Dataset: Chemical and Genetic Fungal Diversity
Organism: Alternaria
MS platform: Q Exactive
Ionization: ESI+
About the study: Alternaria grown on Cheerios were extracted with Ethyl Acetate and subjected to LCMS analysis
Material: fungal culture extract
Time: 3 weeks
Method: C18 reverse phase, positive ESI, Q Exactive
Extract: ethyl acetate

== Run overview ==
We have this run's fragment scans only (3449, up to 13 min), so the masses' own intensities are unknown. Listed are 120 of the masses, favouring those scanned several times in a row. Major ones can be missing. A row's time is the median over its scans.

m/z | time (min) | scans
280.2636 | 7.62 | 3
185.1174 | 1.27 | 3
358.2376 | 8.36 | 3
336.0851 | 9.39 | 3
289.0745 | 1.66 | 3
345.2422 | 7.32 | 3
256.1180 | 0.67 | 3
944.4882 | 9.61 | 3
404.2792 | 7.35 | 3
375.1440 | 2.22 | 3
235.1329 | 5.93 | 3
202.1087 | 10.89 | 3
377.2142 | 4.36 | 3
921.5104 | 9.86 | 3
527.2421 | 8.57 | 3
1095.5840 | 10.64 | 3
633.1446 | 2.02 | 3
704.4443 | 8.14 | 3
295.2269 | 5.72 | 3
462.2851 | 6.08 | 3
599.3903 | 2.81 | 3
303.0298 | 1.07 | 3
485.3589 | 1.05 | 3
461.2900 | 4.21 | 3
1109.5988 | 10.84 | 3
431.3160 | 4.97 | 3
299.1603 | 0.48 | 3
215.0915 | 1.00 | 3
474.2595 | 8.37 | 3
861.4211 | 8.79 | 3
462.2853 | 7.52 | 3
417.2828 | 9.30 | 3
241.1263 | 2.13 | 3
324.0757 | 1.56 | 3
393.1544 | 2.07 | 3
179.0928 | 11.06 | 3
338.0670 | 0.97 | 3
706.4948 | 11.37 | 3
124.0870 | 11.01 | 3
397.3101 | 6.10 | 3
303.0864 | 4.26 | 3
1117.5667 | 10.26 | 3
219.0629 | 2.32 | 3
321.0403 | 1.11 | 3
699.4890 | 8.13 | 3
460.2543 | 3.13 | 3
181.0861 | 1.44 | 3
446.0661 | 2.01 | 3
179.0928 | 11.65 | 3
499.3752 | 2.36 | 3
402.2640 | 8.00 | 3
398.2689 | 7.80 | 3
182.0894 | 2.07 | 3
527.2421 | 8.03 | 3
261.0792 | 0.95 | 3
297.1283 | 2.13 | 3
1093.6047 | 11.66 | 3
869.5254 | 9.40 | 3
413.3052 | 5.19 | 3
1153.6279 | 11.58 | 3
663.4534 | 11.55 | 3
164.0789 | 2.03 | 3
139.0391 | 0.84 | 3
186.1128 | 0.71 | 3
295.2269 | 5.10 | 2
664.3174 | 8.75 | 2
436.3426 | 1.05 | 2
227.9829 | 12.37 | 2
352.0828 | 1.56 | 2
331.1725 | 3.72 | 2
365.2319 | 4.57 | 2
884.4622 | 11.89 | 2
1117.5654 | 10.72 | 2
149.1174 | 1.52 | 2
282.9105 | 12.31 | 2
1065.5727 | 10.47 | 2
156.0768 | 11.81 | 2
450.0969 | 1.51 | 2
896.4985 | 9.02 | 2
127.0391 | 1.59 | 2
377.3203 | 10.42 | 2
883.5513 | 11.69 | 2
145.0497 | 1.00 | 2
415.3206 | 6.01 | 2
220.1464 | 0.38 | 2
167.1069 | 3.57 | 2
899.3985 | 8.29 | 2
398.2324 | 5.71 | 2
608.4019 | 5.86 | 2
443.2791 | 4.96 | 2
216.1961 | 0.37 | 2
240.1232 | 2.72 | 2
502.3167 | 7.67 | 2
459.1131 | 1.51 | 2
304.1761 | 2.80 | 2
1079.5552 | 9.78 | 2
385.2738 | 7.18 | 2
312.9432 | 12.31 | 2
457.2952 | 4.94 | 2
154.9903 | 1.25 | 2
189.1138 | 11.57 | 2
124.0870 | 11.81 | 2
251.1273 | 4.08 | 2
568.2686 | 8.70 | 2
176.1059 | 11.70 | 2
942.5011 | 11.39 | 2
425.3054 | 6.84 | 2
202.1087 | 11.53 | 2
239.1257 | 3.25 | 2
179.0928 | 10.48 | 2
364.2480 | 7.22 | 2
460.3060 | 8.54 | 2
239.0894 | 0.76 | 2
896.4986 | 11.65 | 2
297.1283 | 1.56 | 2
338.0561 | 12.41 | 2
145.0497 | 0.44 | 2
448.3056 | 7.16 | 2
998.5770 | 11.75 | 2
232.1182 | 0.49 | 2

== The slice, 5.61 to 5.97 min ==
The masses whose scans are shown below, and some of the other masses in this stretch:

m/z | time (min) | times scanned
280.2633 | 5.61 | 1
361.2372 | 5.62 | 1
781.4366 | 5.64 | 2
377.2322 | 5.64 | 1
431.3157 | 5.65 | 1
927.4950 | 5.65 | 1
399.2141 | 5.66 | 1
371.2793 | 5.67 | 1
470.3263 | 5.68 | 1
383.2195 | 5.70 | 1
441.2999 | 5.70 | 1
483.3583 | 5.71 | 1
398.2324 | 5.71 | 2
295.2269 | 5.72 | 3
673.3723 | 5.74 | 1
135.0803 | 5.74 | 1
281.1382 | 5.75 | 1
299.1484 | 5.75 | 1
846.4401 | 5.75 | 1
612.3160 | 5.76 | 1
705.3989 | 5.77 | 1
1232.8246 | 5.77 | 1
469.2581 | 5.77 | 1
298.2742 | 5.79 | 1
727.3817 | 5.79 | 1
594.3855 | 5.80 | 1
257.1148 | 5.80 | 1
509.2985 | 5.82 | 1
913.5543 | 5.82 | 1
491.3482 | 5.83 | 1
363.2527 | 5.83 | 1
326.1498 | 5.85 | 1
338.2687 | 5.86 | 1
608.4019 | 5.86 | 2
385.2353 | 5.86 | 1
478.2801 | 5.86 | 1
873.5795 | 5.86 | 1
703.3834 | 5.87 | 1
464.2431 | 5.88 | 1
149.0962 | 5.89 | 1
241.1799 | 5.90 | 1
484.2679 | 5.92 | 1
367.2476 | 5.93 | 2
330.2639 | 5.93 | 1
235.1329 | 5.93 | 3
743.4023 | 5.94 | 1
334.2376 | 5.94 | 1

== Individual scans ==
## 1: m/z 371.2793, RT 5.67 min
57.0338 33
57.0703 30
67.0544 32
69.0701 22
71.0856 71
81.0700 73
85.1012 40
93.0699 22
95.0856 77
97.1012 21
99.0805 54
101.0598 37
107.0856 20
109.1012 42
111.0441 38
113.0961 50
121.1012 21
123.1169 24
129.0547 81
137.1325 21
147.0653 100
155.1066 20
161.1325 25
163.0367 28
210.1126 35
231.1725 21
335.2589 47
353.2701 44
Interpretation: C21H39O5+; most likely C21H38O5 as [M+H]+. No structure assigned. Estimated probability 0.81.
Peaks: 353.2701 C21H37O4+ | 335.2589 C21H35O3+ | 161.1325 C12H17+ | 155.1066 C9H15O2+ | 147.0653 C6H11O4+ | 137.1325 C10H17+ | 129.0547 C6H9O3+ | 123.1169 C9H15+ | 121.1012 C9H13+ | 113.0961 C7H13O+ | 111.0441 C6H7O2+ | 109.1012 C8H13+ | 107.0856 C8H11+ | 101.0598 C5H9O2+ | 99.0805 C6H11O+ | 97.1012 C7H13+ | 95.0856 C7H11+ | 93.0699 C7H9+ | 85.1012 C6H13+ | 81.0700 C6H9+ | 71.0856 C5H11+ | 69.0701 C5H9+ | 67.0544 C5H7+ | 57.0703 C4H9+ | 57.0338 C3H5O+

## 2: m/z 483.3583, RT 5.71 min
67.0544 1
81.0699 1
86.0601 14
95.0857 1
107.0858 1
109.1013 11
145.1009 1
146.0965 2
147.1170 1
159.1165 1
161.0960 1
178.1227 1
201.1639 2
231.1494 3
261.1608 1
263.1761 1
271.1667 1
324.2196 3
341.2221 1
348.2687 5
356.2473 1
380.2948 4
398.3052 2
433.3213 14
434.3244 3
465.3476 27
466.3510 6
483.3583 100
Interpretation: Ion formula C30H47N2O3+; adduct and structure open. Estimated probability 0.96.
Peaks: 483.3583 precursor | 465.3476 C30H45N2O2+ | 433.3213 C29H41N2O+ | 398.3052 C26H40NO2+ | 380.2948 C26H38NO+ | 348.2687 C25H34N+ | 324.2196 C21H28N2O+• | 231.1494 C14H19N2O+ | 201.1639 C15H21+ | 178.1227 C11H16NO+ | 161.0960 C11H13O+ | 146.0965 C10H12N+ | 109.1013 C8H13+ | 86.0601 C4H8NO+ | 67.0544 C5H7+

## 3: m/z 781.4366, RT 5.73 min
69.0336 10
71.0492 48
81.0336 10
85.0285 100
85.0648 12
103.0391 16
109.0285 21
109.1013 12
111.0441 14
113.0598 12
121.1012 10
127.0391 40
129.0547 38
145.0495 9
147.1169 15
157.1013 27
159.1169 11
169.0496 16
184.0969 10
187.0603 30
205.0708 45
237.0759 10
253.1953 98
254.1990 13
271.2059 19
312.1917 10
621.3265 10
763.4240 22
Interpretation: C41H65O14+; most likely C41H64O14 as [M+H]+. No structure assigned. Estimated probability 0.81. Class: Steroids and steroid derivatives.
Peaks: 763.4240 C41H63O13+ | 621.3265 C33H49O11+ | 271.2059 C19H27O+ | 253.1953 C19H25+ | 237.0759 C12H13O5+ | 205.0708 C8H13O6+ | 187.0603 C8H11O5+ | 169.0496 C8H9O4+ | 159.1169 C12H15+ | 157.1013 C12H13+ | 147.1169 C11H15+ | 145.0495 C6H9O4+ | 129.0547 C6H9O3+ | 127.0391 C6H7O3+ | 121.1012 C9H13+ | 113.0598 C6H9O2+ | 111.0441 C6H7O2+ | 109.1013 C8H13+ | 109.0285 C6H5O2+ | 103.0391 C4H7O3+ | 85.0648 C5H9O+ | 85.0285 C4H5O2+ | 81.0336 C5H5O+ | 71.0492 C4H7O+ | 69.0336 C4H5O+

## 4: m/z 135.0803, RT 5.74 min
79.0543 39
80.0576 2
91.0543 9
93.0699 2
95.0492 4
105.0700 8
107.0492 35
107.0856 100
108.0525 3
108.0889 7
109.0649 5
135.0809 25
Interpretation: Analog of 4-Phenyl-3-buten-2-one (CC(=O)C=Cc1ccccc1); mass difference -12.0000, -C. Ion C9H11O+, neutral C9H10O. The link is tentative.
Peaks: 135.0809 precursor | 109.0649 C7H9O+ | 107.0856 C8H11+ | 107.0492 C7H7O+ | 105.0700 C8H9+ | 95.0492 C6H7O+ | 93.0699 C7H9+ | 91.0543 C7H7+ | 79.0543 C6H7+

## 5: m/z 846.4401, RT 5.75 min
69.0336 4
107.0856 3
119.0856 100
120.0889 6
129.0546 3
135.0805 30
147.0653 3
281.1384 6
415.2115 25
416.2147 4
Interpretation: Tentative composition C48H64NO12+. Another ion of the same compound would help confirm this. Estimated probability 0.57.
Peaks: 415.2115 C24H31O6+ | 281.1384 C15H21O5+ | 135.0805 C9H11O+ | 119.0856 C9H11+

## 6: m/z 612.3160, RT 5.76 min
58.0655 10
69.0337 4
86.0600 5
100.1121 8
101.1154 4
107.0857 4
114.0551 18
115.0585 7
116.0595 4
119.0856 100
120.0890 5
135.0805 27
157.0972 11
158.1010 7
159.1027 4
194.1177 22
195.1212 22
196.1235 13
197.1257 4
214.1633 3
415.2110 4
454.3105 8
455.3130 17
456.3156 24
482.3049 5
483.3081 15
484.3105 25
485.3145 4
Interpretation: Fragments with one fitting formula: 157.0972 C7H13N2O2+, 135.0805 C9H11O+, 119.0856 C9H11+, 114.0551 C5H8NO2+, 100.1121 C6H14N+, 86.0600 C4H8NO+, 58.0655 C3H8N+. Formula: undetermined. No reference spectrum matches.

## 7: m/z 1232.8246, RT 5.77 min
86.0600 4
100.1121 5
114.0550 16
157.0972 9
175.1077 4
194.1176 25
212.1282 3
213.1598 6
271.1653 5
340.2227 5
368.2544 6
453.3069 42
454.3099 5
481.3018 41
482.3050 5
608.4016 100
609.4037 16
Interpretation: C62H110N11O14+; most likely C31H53N5O7 as [2M+NH4]+. No structure assigned. Estimated probability 0.92. Class: Peptidomimetics. Another ion of the same compound would help confirm this.
Peaks: 368.2544 C19H34N3O4+ | 340.2227 C17H30N3O4+ | 271.1653 C13H23N2O4+ | 213.1598 C11H21N2O2+ | 194.1176 C11H16NO2+ | 175.1077 C7H15N2O3+ | 157.0972 C7H13N2O2+ | 114.0550 C5H8NO2+ | 100.1121 C6H14N+ | 86.0600 C4H8NO+

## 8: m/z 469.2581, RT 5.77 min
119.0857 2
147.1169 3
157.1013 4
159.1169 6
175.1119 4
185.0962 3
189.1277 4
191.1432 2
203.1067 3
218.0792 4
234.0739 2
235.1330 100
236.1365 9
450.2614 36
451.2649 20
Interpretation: Tentative composition C28H37O6+. Estimated probability 0.56.
Peaks: 235.1330 C14H19O3+ | 189.1277 C13H17O+ | 175.1119 C12H15O+ | 159.1169 C12H15+

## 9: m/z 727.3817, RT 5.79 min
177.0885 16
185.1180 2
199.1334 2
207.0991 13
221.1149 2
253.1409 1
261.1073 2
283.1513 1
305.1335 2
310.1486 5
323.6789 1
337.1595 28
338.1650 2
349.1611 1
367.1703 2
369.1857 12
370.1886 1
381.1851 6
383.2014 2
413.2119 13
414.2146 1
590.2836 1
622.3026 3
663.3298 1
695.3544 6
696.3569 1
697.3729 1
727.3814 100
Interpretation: Tentative composition C27H52N12NaO10+. Estimated probability 0.52.
Peaks: 727.3814 precursor | 695.3544 C26H48N12NaO9+ | 622.3026 C23H41N11NaO8+ | 310.1486 C11H21N5NaO4+ | 199.1334 C11H19O3+ | 185.1180 C10H17O3+
Possible structures for C27H52N12O10 [M+Na]+ (probability): COCN(COC)c1nc(N(COC)COC)nc(N(COC)CN(COC)c2nc(N(COC)COC)nc(N(COC)COC)n2)n1 (0.46) | none of these (0.54)

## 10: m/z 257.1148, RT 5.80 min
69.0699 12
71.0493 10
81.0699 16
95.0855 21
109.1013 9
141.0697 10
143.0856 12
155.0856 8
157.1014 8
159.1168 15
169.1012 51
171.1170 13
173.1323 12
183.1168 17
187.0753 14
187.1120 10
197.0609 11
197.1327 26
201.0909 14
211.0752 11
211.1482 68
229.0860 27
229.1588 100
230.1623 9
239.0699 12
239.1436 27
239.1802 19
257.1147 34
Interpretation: Tentative composition C14H18NaO3+.

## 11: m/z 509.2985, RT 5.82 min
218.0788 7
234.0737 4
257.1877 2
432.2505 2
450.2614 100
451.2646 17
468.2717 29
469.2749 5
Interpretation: Tentative composition C28H42N2NaO5+. Another ion of the same compound would help confirm this. Estimated probability 0.68.
Peaks: 468.2717 C26H39NNaO5+ | 450.2614 C26H37NNaO4+ | 234.0737 C10H13NNaO4+ | 218.0788 C10H13NNaO3+

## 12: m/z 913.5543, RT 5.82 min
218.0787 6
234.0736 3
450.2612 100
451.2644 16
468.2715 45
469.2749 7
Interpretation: Tentative composition C52H78N2NaO10+. Estimated probability 0.83.
Peaks: 468.2715 C26H39NNaO5+ | 450.2612 C26H37NNaO4+ | 218.0787 C10H13NNaO3+

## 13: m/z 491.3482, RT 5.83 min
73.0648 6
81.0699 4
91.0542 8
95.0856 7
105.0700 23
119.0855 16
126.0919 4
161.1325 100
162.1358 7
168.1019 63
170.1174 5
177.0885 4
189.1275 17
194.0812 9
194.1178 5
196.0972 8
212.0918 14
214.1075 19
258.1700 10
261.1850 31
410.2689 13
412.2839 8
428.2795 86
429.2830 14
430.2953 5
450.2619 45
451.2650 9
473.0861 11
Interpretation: Tentative composition C28H47N2O5+. Estimated probability 0.77.
Peaks: 430.2953 C26H40NO4+ | 428.2795 C26H38NO4+ | 412.2839 C26H38NO3+ | 410.2689 C26H36NO3+ | 261.1850 C17H25O2+ | 258.1700 C13H24NO4+ | 214.1075 C10H16NO4+ | 212.0918 C10H14NO4+ | 196.0972 C10H14NO3+ | 194.1178 C11H16NO2+ | 194.0812 C10H12NO3+ | 189.1275 C13H17O+ | 170.1174 C9H16NO2+ | 168.1019 C9H14NO2+ | 161.1325 C12H17+ | 126.0919 C7H12NO+ | 119.0855 C9H11+ | 105.0700 C8H9+ | 95.0856 C7H11+ | 91.0542 C7H7+ | 81.0699 C6H9+ | 73.0648 C4H9O+

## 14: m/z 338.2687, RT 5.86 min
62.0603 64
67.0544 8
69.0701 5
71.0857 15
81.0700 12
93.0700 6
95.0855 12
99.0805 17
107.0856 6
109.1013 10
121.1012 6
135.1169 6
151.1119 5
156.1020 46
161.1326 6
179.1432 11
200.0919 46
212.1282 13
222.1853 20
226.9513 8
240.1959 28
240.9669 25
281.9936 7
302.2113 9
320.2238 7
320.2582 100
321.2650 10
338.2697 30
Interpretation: Probably NAE 18:3;O, C20H35NO3, as [M+H]+. Estimated probability 0.79.
Peaks: 338.2697 precursor | 320.2582 C20H34NO2+ | 240.1959 C14H26NO2+ | 222.1853 C14H24NO+ | 212.1282 C11H18NO3+ | 179.1432 C12H19O+ | 161.1326 C12H17+ | 156.1020 C8H14NO2+ | 151.1119 C10H15O+ | 135.1169 C10H15+ | 121.1012 C9H13+ | 109.1013 C8H13+ | 107.0856 C8H11+ | 99.0805 C6H11O+ | 95.0855 C7H11+ | 93.0700 C7H9+ | 81.0700 C6H9+ | 71.0857 C5H11+ | 69.0701 C5H9+ | 67.0544 C5H7+ | 62.0603 C2H8NO+

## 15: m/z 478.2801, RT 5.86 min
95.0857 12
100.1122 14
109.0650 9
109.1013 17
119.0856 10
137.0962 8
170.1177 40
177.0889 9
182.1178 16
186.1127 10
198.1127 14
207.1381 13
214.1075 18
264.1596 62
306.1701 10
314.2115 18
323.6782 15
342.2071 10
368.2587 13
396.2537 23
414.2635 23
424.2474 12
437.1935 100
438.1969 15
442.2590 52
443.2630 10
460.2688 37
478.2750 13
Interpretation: C26H40NO7+; most likely C26H39NO7 as [M+H]+. No structure assigned. Estimated probability 0.87.
Peaks: 478.2750 precursor | 460.2688 C26H38NO6+ | 442.2590 C26H36NO5+ | 424.2474 C26H34NO4+ | 414.2635 C25H36NO4+ | 396.2537 C25H34NO3+ | 368.2587 C24H34NO2+ | 342.2071 C21H28NO3+ | 314.2115 C20H28NO2+ | 306.1701 C17H24NO4+ | 264.1596 C15H22NO3+ | 214.1075 C10H16NO4+ | 207.1381 C13H19O2+ | 198.1127 C10H16NO3+ | 186.1127 C9H16NO3+ | 182.1178 C10H16NO2+ | 170.1177 C9H16NO2+ | 137.0962 C9H13O+ | 119.0856 C9H11+ | 109.1013 C8H13+ | 109.0650 C7H9O+ | 100.1122 C6H14N+ | 95.0857 C7H11+

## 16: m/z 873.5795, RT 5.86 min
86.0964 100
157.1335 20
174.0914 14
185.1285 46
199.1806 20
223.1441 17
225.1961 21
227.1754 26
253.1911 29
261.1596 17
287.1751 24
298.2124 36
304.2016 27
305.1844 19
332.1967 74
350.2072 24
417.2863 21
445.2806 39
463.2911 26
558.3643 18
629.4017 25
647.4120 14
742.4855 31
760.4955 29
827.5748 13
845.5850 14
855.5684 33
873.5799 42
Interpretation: Neutral losses: H2O to 855.5684, CO to 845.5850, CH2O2 to 827.5748. Fragments with one fitting formula: 157.1335 C8H17N2O+, 86.0964 C5H12N+. Possible markers: 86.0964 (leucine or isoleucine immonium). Formula: undetermined. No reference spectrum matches.

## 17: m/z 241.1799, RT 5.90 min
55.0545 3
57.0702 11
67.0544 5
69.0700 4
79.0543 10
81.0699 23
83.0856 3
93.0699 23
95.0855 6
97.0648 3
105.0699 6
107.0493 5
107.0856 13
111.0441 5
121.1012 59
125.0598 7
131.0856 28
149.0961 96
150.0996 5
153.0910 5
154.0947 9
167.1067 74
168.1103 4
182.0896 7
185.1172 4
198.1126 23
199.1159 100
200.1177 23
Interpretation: Tentative composition C14H25O3+. Estimated probability 0.84.
Peaks: 167.1067 C10H15O2+ | 153.0910 C9H13O2+ | 131.0856 C10H11+ | 125.0598 C7H9O2+ | 121.1012 C9H13+ | 111.0441 C6H7O2+ | 107.0856 C8H11+ | 107.0493 C7H7O+ | 105.0699 C8H9+ | 95.0855 C7H11+ | 93.0699 C7H9+ | 81.0699 C6H9+ | 79.0543 C6H7+ | 69.0700 C5H9+ | 67.0544 C5H7+ | 57.0702 C4H9+
Possible structures for C14H24O3 [M+H]+ (probability): CC(C)(C)OC1CCC2C(=O)CC1(C)CC2O (0.15) | CC(C)(C)OC1CCC23OC2C(O)CCC13C (0.12) | 3-(diethoxymethyl)-6,6-dimethylbicyclo[3.1.1]heptan-2-one, CCOC(OCC)C1CC2CC(C1=O)C2(C)C (0.05) | none of these (0.68)

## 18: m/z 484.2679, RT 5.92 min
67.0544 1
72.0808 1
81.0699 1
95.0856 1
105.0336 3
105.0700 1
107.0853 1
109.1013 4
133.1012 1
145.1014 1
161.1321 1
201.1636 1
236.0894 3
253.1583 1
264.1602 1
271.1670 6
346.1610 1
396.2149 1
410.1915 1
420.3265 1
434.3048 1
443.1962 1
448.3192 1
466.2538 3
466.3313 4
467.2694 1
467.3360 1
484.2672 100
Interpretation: C26H39NNaO6+; most likely C26H39NO6 as [M+Na]+. No structure assigned. Another ion of the same compound would help confirm this. Estimated probability 0.86.
Peaks: 484.2672 precursor | 396.2149 C22H31NNaO4+ | 271.1670 C16H24NaO2+ | 264.1602 C15H22NO3+ | 253.1583 C18H21O+ | 236.0894 C10H15NNaO4+ | 201.1636 C15H21+ | 161.1321 C12H17+ | 145.1014 C11H13+ | 133.1012 C10H13+ | 109.1013 C8H13+ | 107.0853 C8H11+ | 105.0700 C8H9+ | 105.0336 C7H5O+ | 95.0856 C7H11+ | 81.0699 C6H9+ | 72.0808 C4H10N+ | 67.0544 C5H7+

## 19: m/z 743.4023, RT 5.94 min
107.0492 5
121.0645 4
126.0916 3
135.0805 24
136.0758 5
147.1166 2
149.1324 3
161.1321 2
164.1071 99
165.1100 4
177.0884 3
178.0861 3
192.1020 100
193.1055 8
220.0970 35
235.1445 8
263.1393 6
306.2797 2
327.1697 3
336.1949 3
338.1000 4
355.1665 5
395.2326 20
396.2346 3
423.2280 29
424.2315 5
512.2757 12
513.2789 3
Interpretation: Tentative composition C42H55N4O8+. Estimated probability 0.78.
Peaks: 512.2757 C28H38N3O6+ | 423.2280 C25H31N2O4+ | 395.2326 C24H31N2O3+ | 355.1665 C20H23N2O4+ | 263.1393 C14H19N2O3+ | 235.1445 C13H19N2O2+ | 220.0970 C12H14NO3+ | 192.1020 C11H14NO2+ | 164.1071 C10H14NO+ | 136.0758 C8H10NO+ | 135.0805 C9H11O+ | 107.0492 C7H7O+

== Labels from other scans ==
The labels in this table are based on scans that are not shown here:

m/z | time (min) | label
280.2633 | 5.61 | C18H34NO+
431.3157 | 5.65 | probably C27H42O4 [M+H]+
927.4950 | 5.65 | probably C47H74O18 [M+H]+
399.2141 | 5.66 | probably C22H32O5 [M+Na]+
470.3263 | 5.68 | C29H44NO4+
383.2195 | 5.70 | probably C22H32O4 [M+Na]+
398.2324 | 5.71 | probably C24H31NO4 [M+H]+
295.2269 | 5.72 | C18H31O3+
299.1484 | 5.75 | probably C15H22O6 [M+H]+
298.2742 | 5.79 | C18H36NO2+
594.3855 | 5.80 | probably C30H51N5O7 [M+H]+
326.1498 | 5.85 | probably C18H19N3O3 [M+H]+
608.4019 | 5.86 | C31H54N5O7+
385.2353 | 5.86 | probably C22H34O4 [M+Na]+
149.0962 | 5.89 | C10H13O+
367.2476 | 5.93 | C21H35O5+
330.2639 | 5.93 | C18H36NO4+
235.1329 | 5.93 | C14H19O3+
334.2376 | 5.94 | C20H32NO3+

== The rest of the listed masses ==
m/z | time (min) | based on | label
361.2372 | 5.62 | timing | probably [M+H]+ of the molecule that gives 383.2195 (C22H32O4)
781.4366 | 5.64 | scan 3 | probably C41H64O14 [M+H]+
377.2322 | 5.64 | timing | probably [M+H]+ of the molecule that gives 399.2141 (C22H32O5)
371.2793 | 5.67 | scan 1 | probably C21H38O5 [M+H]+
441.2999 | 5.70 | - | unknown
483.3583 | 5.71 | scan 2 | C30H47N2O3+
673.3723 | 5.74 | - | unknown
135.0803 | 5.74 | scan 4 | C9H11O+
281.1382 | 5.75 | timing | probably [M+H-H2O]+ of the molecule that gives 299.1484 (C15H22O6)
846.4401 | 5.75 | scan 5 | tentatively C48H64NO12+
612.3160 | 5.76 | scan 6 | unknown
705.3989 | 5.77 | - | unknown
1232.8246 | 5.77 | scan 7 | probably C31H53N5O7 [2M+NH4]+
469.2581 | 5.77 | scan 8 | tentatively C28H37O6+
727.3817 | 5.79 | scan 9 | tentatively C27H52N12NaO10+
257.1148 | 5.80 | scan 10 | tentatively C14H18NaO3+
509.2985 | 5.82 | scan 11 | tentatively C28H42N2NaO5+
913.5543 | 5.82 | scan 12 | tentatively C52H78N2NaO10+
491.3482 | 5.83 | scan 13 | tentatively C28H47N2O5+
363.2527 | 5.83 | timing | probably [M+H]+ of the molecule that gives 385.2353 (C22H34O4)
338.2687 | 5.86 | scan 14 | likely NAE 18:3;O, C20H35NO3 [M+H]+
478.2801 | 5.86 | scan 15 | probably C26H39NO7 [M+H]+
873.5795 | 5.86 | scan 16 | unknown
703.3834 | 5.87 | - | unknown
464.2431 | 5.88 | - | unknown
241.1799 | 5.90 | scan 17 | tentatively C14H25O3+
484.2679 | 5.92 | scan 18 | probably C26H39NO6 [M+Na]+
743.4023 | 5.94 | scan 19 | tentatively C42H55N4O8+

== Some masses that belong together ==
- At 5.66 min, 2 masses probably come from one molecule, C22H32O5: 399.2141 [M+Na]+ and 377.2322 [M+H]+.
- At 5.70 min, 2 masses probably come from one molecule, C22H32O4: 383.2195 [M+Na]+ and 361.2372 [M+H]+.
- At 5.75 min, 2 masses probably come from one molecule, C15H22O6: 299.1484 [M+H]+ and 281.1382 [M+H-H2O]+.
- At 5.86 min, 2 masses probably come from one molecule, C22H34O4: 385.2353 [M+Na]+ and 363.2527 [M+H]+.